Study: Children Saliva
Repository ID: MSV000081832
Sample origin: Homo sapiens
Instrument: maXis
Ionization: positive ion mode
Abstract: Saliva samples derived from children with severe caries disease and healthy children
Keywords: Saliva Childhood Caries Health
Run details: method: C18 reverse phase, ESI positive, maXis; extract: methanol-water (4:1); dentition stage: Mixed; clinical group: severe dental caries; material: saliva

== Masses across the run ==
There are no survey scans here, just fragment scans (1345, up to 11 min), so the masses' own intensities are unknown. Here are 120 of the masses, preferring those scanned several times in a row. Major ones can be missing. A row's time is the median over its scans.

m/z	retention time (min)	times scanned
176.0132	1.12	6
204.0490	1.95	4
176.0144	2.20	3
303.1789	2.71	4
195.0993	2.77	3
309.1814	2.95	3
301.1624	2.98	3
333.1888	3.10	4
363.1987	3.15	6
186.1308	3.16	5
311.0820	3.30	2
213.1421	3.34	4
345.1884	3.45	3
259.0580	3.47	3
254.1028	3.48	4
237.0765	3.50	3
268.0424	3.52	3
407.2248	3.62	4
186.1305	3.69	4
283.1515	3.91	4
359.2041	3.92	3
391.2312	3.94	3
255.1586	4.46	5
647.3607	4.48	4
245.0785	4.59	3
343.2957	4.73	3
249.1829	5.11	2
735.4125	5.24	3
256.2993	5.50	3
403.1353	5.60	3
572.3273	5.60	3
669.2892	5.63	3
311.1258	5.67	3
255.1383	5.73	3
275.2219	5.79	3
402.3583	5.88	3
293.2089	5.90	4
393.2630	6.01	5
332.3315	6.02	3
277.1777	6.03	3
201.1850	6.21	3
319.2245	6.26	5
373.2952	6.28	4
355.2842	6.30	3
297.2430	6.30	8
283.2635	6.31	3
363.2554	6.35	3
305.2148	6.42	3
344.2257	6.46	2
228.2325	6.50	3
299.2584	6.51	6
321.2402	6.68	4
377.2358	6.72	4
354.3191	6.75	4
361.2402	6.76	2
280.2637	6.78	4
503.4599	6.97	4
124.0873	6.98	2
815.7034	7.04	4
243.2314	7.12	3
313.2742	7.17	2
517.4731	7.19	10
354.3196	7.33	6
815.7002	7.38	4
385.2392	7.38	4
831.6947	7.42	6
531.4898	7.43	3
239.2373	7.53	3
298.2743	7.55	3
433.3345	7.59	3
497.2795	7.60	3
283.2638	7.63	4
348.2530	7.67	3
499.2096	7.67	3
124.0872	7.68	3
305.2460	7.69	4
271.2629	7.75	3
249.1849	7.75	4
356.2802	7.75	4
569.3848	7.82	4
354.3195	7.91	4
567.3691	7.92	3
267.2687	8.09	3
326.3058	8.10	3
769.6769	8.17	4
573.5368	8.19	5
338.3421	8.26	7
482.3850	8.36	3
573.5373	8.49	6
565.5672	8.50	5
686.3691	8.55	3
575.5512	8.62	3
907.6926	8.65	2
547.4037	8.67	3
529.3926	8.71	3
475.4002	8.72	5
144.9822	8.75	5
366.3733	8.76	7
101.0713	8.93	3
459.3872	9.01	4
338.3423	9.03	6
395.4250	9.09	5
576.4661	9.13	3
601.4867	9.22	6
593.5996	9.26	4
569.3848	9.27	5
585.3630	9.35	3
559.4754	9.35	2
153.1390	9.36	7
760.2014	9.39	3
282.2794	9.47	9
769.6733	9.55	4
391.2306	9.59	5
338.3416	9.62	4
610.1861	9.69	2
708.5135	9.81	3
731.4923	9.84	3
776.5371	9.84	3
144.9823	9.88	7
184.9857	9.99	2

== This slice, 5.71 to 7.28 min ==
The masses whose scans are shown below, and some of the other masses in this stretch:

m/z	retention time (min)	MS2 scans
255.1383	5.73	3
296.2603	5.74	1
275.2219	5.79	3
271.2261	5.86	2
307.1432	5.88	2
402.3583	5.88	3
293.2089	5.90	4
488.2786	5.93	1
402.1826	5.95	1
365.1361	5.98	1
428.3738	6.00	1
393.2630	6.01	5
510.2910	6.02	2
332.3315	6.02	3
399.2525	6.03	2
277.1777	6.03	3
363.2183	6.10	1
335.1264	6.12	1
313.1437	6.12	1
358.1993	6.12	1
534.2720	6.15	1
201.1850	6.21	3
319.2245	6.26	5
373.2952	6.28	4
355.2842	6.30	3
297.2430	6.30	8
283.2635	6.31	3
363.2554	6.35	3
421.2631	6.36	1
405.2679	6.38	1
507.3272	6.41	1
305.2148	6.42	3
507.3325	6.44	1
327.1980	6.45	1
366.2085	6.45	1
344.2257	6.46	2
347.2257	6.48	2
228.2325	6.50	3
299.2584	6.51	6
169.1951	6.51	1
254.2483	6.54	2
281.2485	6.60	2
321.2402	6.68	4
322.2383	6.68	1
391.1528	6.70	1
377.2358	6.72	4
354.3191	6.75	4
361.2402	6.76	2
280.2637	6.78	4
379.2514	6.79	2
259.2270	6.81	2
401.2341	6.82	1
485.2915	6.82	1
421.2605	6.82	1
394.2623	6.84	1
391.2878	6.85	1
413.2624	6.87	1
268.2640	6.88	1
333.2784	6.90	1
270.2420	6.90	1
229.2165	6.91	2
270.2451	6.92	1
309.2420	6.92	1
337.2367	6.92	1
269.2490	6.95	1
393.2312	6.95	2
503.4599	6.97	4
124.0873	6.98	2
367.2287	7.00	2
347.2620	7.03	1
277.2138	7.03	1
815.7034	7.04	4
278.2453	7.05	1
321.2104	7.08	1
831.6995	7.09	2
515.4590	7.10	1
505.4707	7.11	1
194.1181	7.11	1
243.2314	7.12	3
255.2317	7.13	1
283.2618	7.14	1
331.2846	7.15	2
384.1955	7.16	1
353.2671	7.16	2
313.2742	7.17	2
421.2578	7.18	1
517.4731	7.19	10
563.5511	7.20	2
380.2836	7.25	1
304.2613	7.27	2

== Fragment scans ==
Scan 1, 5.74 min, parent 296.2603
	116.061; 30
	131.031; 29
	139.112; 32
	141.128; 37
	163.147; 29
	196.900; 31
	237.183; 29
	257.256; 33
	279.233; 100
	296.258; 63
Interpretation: Ion formula probably C18H34NO2+. Estimated probability 0.71.
Fragment ions: 296.258 precursor; 279.233 C18H31O2+ (loss of NH3); 237.183 C15H25O2+ (loss of C3H9N); 163.147 C12H19+ (loss of C6H15NO2); 141.128 C9H17O+ (loss of C9H17NO); 139.112 C9H15O+ (loss of C9H19NO)

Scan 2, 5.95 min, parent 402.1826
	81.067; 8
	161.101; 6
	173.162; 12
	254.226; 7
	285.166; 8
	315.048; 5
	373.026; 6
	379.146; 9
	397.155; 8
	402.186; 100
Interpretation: No formula scored well. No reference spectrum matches.

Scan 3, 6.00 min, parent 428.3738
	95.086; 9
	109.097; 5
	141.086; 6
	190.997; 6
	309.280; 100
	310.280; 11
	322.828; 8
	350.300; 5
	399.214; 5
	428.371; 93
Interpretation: Ion formula C25H50NO4+; adduct and structure open. Estimated probability 0.98.
Fragment ions: 428.371 precursor; 309.280 C20H37O2+ (loss of C5H13NO2); 95.086 C7H11+

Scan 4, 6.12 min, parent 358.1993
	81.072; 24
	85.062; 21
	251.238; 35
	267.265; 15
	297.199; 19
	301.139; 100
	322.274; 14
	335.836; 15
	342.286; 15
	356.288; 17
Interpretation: Ion formula probably C21H28NO4+. This scan alone may not settle the call. Some main peaks are unassigned, so the spectrum may be mixed.

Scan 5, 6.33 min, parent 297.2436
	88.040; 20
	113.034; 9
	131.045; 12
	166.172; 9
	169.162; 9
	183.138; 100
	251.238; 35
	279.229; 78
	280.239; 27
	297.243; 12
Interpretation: Ion formula C18H33O3+; adduct and structure open. Estimated probability 0.99.
Fragment ions: 297.243 precursor; 251.238 C17H31O+ (loss of CH2O2); 183.138 C11H19O2+ (loss of C7H14O)

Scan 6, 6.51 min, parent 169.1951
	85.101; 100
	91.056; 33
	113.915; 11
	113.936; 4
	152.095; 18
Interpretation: Ion formula C12H25+; adduct and structure open. Estimated probability 0.98.
Fragment ions: 85.101 C6H13+ (loss of C6H12)

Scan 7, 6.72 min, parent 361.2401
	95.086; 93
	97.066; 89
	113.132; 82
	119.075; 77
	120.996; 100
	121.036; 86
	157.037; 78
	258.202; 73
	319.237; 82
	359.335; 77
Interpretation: Low-mass fragments fit 113.132 C8H17+, 95.086 C7H11+. No formula scored well. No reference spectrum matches.

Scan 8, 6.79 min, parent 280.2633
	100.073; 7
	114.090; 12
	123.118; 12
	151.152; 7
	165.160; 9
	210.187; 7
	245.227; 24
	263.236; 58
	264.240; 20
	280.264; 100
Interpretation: Ion formula C18H34NO+; adduct and structure open. Estimated probability 0.92.
Fragment ions: 280.264 precursor; 263.236 C18H31O+ (loss of NH3); 245.227 C18H29+ (loss of H2O + NH3); 123.118 C9H15+ (loss of C9H19NO)

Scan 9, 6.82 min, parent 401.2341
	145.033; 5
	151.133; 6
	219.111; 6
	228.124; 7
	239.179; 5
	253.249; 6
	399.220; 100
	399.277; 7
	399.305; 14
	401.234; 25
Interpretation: Ion formula probably C25H29N4O+.

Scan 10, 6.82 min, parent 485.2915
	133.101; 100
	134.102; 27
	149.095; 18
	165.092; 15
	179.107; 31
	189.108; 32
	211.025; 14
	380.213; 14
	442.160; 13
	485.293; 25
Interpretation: [M+H]+ of C29H40O6, probably CCCc1ccc(C2OC(C(O)CO)C3OC(c4ccc(CCC)cc4)OC(CCC)C3O2)cc1. Estimated probability 0.85.
Fragment ions: 485.293 precursor; 380.213 C28H28O+•; 211.025 C9H7O6+; 179.107 C11H15O2+; 165.092 C10H13O2+; 149.095 C10H13O+; 133.101 C10H13+
Chance of each structure for C29H40O6 [M+H]+: CCCc1ccc(C2OC(C(O)CO)C3OC(c4ccc(CCC)cc4)OC(CCC)C3O2)cc1: 85%; not listed: 15%

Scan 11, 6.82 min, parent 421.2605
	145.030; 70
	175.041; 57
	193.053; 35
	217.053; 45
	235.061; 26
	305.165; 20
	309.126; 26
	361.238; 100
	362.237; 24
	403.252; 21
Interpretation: Ion formula probably C25H33N4O2+. Estimated probability 0.57.
Fragment ions: 403.252 C25H31N4O+ (loss of H2O); 362.237 C24H30N2O+•; 361.238 C23H29N4+ (loss of C2H4O2); 305.165 C20H21N2O+ (loss of C5H12N2O); 235.061 C13H7N4O+ (loss of C12H26O); 193.053 C13H7NO+•

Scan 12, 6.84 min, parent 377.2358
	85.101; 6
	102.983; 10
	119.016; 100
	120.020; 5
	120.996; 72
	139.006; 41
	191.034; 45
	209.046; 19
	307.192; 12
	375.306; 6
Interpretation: Likely formula C19H36O5S ([M+H]+, ion C19H37O5S+). Estimated probability 0.74.
Fragment ions: 307.192 C15H31O4S+ (loss of C4H6O); 209.046 C7H13O5S+ (loss of C12H24); 139.006 C3H7O4S+; 120.996 C3H5O3S+; 119.016 C4H7O2S+; 85.101 C6H13+

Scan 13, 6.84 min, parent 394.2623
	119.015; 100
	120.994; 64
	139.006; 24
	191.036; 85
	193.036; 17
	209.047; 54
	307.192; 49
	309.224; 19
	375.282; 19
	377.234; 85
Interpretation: Ion formula probably C19H40NO5S+. Another ion of the same compound would help confirm this. Estimated probability 0.71.
Fragment ions: 377.234 C19H37O5S+ (loss of NH3); 307.192 C15H31O4S+ (loss of C4H9NO); 209.047 C7H13O5S+ (loss of C12H27N); 139.006 C3H7O4S+; 120.994 C3H5O3S+; 119.015 C4H7O2S+

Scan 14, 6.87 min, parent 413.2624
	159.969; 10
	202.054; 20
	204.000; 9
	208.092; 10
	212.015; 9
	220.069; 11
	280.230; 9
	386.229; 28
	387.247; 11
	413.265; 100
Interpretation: No formula scored well. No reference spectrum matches.

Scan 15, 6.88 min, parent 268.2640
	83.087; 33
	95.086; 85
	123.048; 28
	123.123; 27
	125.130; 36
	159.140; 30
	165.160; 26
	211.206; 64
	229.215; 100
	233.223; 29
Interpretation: Low-mass fragments fit 95.086 C7H11+. No formula scored well. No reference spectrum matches.

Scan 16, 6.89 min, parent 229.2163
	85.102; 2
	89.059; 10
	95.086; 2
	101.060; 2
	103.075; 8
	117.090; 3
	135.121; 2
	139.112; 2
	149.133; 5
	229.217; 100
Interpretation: Likely formula C14H28O2 ([M+H]+, ion C14H29O2+). Estimated probability 0.94.
Fragment ions: 229.217 precursor; 149.133 C11H17+; 117.090 C6H13O2+ (loss of C8H16); 103.075 C5H11O2+ (loss of C9H18); 101.060 C5H9O2+ (loss of C9H20); 95.086 C7H11+; 85.102 C6H13+ (loss of C8H16O2)
Chance of each structure for C14H28O2 [M+H]+: Ethyl dodecanoate, CCCCCCCCCCCC(=O)OCC: 39%; Dodecyl acetate, CCCCCCCCCCCCOC(C)=O: 12%; Methyl tridecanoate, CCCCCCCCCCCCC(=O)OC: 10%; Decyl butyrate, CCCCCCCCCCOC(=O)CCC: 7%; not listed: 32%

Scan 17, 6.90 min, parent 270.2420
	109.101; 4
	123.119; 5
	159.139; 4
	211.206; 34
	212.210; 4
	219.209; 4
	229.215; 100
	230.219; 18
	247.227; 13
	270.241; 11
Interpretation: Ion formula C16H32NO2+; adduct and structure open. This scan alone may not settle the call. Estimated probability 0.94.
Fragment ions: 270.241 precursor; 229.215 C14H29O2+ (loss of C2H3N); 211.206 C14H27O+ (loss of C2H5NO); 109.101 C8H13+ (loss of C8H19NO2)

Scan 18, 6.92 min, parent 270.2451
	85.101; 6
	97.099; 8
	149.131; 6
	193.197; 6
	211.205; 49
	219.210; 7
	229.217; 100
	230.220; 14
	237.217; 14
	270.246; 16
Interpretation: Ion formula C16H32NO2+; adduct and structure open. This scan alone may not settle the call. Estimated probability 0.93.
Fragment ions: 229.217 C14H29O2+ (loss of C2H3N); 211.205 C14H27O+ (loss of C2H5NO); 85.101 C6H13+ (loss of C10H19NO2)

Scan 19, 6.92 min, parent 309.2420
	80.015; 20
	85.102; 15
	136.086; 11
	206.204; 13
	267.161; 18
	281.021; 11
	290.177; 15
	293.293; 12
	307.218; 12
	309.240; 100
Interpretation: Ion formula probably C17H34NaO3+. Another ion of the same compound would help confirm this.

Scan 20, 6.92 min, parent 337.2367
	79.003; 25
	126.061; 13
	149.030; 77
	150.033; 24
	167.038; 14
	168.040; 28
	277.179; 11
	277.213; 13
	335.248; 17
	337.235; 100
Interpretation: Ion formula probably C18H34NaO4+. This scan alone may not settle the call.

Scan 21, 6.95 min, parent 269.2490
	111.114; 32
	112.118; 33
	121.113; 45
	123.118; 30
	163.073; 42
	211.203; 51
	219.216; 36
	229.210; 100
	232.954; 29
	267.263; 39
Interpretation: Ion formula C17H33O2+; adduct and structure open. This scan alone may not settle the call. Some main peaks are unassigned, so the spectrum may be mixed.

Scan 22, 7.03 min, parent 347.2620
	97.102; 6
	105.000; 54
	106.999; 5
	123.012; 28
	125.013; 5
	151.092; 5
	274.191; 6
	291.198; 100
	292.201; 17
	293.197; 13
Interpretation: Likely formula C19H38O3S ([M+H]+, ion C19H39O3S+). Estimated probability 0.88.
Fragment ions: 291.198 C15H31O3S+ (loss of C4H8); 123.012 C3H7O3S+; 105.000 C3H5O2S+; 97.102 C7H13+

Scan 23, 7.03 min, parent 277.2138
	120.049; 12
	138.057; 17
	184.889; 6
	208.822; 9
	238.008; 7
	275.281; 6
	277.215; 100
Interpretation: Ion formula C16H30NaO2+; adduct and structure open. Another ion of the same compound would help confirm this.

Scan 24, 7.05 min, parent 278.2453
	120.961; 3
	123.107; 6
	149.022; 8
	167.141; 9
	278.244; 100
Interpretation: Ion formula probably C16H33NNaO+. Another ion of the same compound would help confirm this.

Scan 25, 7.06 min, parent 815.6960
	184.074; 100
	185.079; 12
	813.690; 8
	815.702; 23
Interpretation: Ion formula probably C47H96N2O6P+. Estimated probability 0.57.
Fragment ions: 815.702 precursor; 184.074 C5H15NO4P+

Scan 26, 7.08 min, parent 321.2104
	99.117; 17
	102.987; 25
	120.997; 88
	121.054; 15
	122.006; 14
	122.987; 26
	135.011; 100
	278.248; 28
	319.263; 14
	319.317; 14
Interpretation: Ion formula C16H33O4S+; adduct and structure open. This scan alone may not settle the call. Some main peaks are unassigned, so the spectrum may be mixed.

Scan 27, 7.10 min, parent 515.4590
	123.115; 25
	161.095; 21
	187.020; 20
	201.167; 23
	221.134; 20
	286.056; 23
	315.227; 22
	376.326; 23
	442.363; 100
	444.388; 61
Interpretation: No formula scored well. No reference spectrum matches.

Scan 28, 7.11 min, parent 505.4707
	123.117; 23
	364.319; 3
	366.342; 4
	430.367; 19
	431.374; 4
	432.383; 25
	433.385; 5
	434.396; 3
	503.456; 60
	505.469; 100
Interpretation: Low-mass fragments fit 123.117 C9H15+. Tentative formulas, best first: C32H61N2O2+, score 0.10. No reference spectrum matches.

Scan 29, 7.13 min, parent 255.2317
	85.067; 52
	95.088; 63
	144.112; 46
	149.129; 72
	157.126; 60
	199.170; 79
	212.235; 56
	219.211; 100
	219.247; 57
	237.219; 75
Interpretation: Likely formula C16H30O2 ([M+H]+, ion C16H31O2+). Some main peaks are unassigned, so the spectrum may be mixed.

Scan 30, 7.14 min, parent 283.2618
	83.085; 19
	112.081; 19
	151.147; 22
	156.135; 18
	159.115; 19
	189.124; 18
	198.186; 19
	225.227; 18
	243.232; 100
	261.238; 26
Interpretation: Ion formula C18H35O2+; adduct and structure open. This scan alone may not settle the call.

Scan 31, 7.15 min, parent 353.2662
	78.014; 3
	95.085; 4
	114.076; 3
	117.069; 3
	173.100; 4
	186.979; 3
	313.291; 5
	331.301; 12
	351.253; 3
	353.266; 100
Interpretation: Ion formula C19H38NaO4+; adduct and structure open. Another ion of the same compound would help confirm this.

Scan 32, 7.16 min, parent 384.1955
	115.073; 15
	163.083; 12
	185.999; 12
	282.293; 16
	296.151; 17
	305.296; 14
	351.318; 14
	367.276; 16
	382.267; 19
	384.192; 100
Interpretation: Ion formula probably C24H27NNaO2+. This scan alone may not settle the call.

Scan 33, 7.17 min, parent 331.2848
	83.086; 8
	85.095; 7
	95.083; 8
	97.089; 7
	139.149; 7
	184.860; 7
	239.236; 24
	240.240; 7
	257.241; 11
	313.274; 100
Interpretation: Likely formula C19H38O4 ([M+H]+, ion C19H39O4+). Estimated probability 0.92.
Fragment ions: 313.274 C19H37O3+ (loss of H2O); 239.236 C16H31O+ (loss of C3H8O3); 139.149 C10H19+ (loss of C9H20O4); 83.086 C6H11+

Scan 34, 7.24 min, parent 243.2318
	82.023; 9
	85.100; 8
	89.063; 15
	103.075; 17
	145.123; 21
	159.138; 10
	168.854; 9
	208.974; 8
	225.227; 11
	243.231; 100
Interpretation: Likely formula C15H30O2 ([M+H]+, ion C15H31O2+).

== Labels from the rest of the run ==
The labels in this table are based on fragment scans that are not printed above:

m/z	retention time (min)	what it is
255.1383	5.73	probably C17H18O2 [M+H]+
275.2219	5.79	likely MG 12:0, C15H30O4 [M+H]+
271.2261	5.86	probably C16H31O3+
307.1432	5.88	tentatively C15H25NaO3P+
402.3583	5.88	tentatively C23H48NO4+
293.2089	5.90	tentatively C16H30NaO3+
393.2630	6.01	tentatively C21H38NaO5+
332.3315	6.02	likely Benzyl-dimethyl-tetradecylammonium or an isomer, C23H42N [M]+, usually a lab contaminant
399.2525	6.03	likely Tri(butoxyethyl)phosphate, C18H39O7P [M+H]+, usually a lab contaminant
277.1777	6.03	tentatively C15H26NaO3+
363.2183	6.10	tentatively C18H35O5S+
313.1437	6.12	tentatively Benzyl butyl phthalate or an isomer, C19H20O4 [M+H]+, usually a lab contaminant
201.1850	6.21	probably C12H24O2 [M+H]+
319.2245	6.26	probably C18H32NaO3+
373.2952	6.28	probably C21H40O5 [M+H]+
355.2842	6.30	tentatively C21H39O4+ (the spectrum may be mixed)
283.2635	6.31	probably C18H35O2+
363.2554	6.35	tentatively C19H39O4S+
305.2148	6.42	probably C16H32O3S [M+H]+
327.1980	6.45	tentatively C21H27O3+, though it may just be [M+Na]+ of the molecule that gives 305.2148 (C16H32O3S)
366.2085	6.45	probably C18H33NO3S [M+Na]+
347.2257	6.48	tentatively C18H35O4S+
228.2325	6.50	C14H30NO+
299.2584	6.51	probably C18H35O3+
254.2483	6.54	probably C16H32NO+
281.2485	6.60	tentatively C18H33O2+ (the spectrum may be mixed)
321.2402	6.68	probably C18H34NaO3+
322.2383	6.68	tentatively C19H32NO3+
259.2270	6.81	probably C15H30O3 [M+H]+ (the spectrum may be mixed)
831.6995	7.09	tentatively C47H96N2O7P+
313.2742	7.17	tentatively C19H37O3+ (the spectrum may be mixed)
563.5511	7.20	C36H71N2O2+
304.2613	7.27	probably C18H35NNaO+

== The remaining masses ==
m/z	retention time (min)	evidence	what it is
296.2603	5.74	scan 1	tentatively C18H34NO2+
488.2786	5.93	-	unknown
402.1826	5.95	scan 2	unknown
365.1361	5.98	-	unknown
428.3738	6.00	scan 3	C25H50NO4+
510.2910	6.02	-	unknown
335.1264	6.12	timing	probably [M+Na]+ of the molecule that gives 313.1437 (tentatively Benzyl butyl phthalate or an isomer), usually a lab contaminant
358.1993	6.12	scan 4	tentatively C21H28NO4+ (the spectrum may be mixed)
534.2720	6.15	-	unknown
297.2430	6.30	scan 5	C18H33O3+
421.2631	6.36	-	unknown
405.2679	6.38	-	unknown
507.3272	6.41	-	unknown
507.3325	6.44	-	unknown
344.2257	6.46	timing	probably [M+H]+ of the molecule that gives 366.2085 (C18H33NO3S)
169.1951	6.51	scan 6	C12H25+
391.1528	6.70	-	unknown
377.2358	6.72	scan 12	probably C19H36O5S [M+H]+
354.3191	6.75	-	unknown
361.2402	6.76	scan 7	unknown
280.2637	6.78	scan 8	C18H34NO+
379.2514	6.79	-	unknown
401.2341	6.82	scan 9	tentatively C25H29N4O+
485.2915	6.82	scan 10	likely CCCc1ccc(C2OC(C(O)CO)C3OC(c4ccc(CCC)cc4)OC(CCC)C3O2)cc1, C29H40O6 [M+H]+
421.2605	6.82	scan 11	tentatively C25H33N4O2+
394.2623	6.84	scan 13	tentatively C19H40NO5S+
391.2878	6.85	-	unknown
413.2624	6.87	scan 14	unknown
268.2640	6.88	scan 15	unknown
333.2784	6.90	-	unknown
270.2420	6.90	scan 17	probably C16H32NO2+
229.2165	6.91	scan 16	probably C14H28O2 [M+H]+
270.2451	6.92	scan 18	probably C16H32NO2+
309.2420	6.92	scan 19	tentatively C17H34NaO3+
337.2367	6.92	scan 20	tentatively C18H34NaO4+
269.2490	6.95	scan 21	probably C17H33O2+ (the spectrum may be mixed)
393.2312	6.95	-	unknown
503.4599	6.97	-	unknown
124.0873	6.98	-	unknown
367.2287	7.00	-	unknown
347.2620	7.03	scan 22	probably C19H38O3S [M+H]+
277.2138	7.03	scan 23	probably C16H30NaO2+
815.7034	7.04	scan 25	tentatively C47H96N2O6P+
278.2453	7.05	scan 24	tentatively C16H33NNaO+
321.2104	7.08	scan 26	probably C16H33O4S+ (the spectrum may be mixed)
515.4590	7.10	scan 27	unknown
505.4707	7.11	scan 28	unknown
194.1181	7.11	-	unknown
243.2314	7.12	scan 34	probably C15H30O2 [M+H]+
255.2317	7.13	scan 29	probably C16H30O2 [M+H]+ (the spectrum may be mixed)
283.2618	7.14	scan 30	probably C18H35O2+
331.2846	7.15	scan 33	probably C19H38O4 [M+H]+
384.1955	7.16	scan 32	tentatively C24H27NNaO2+
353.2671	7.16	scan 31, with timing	probably [M+Na]+ of the molecule that gives 331.2846 (C19H38O4)
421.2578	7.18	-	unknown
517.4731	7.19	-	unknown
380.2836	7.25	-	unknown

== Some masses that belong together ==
- At 6.12 min, 2 masses probably come from one molecule, tentatively Benzyl butyl phthalate or an isomer (C19H20O4), usually a lab contaminant: 313.1437 [M+H]+ and 335.1264 [M+Na]+.
- At 6.45 min, 2 masses probably come from one molecule, C18H33NO3S: 366.2085 [M+Na]+ and 344.2257 [M+H]+.
- At 7.15 min, 2 masses probably come from one molecule, C19H38O4: 331.2846 [M+H]+ and 353.2671 [M+Na]+.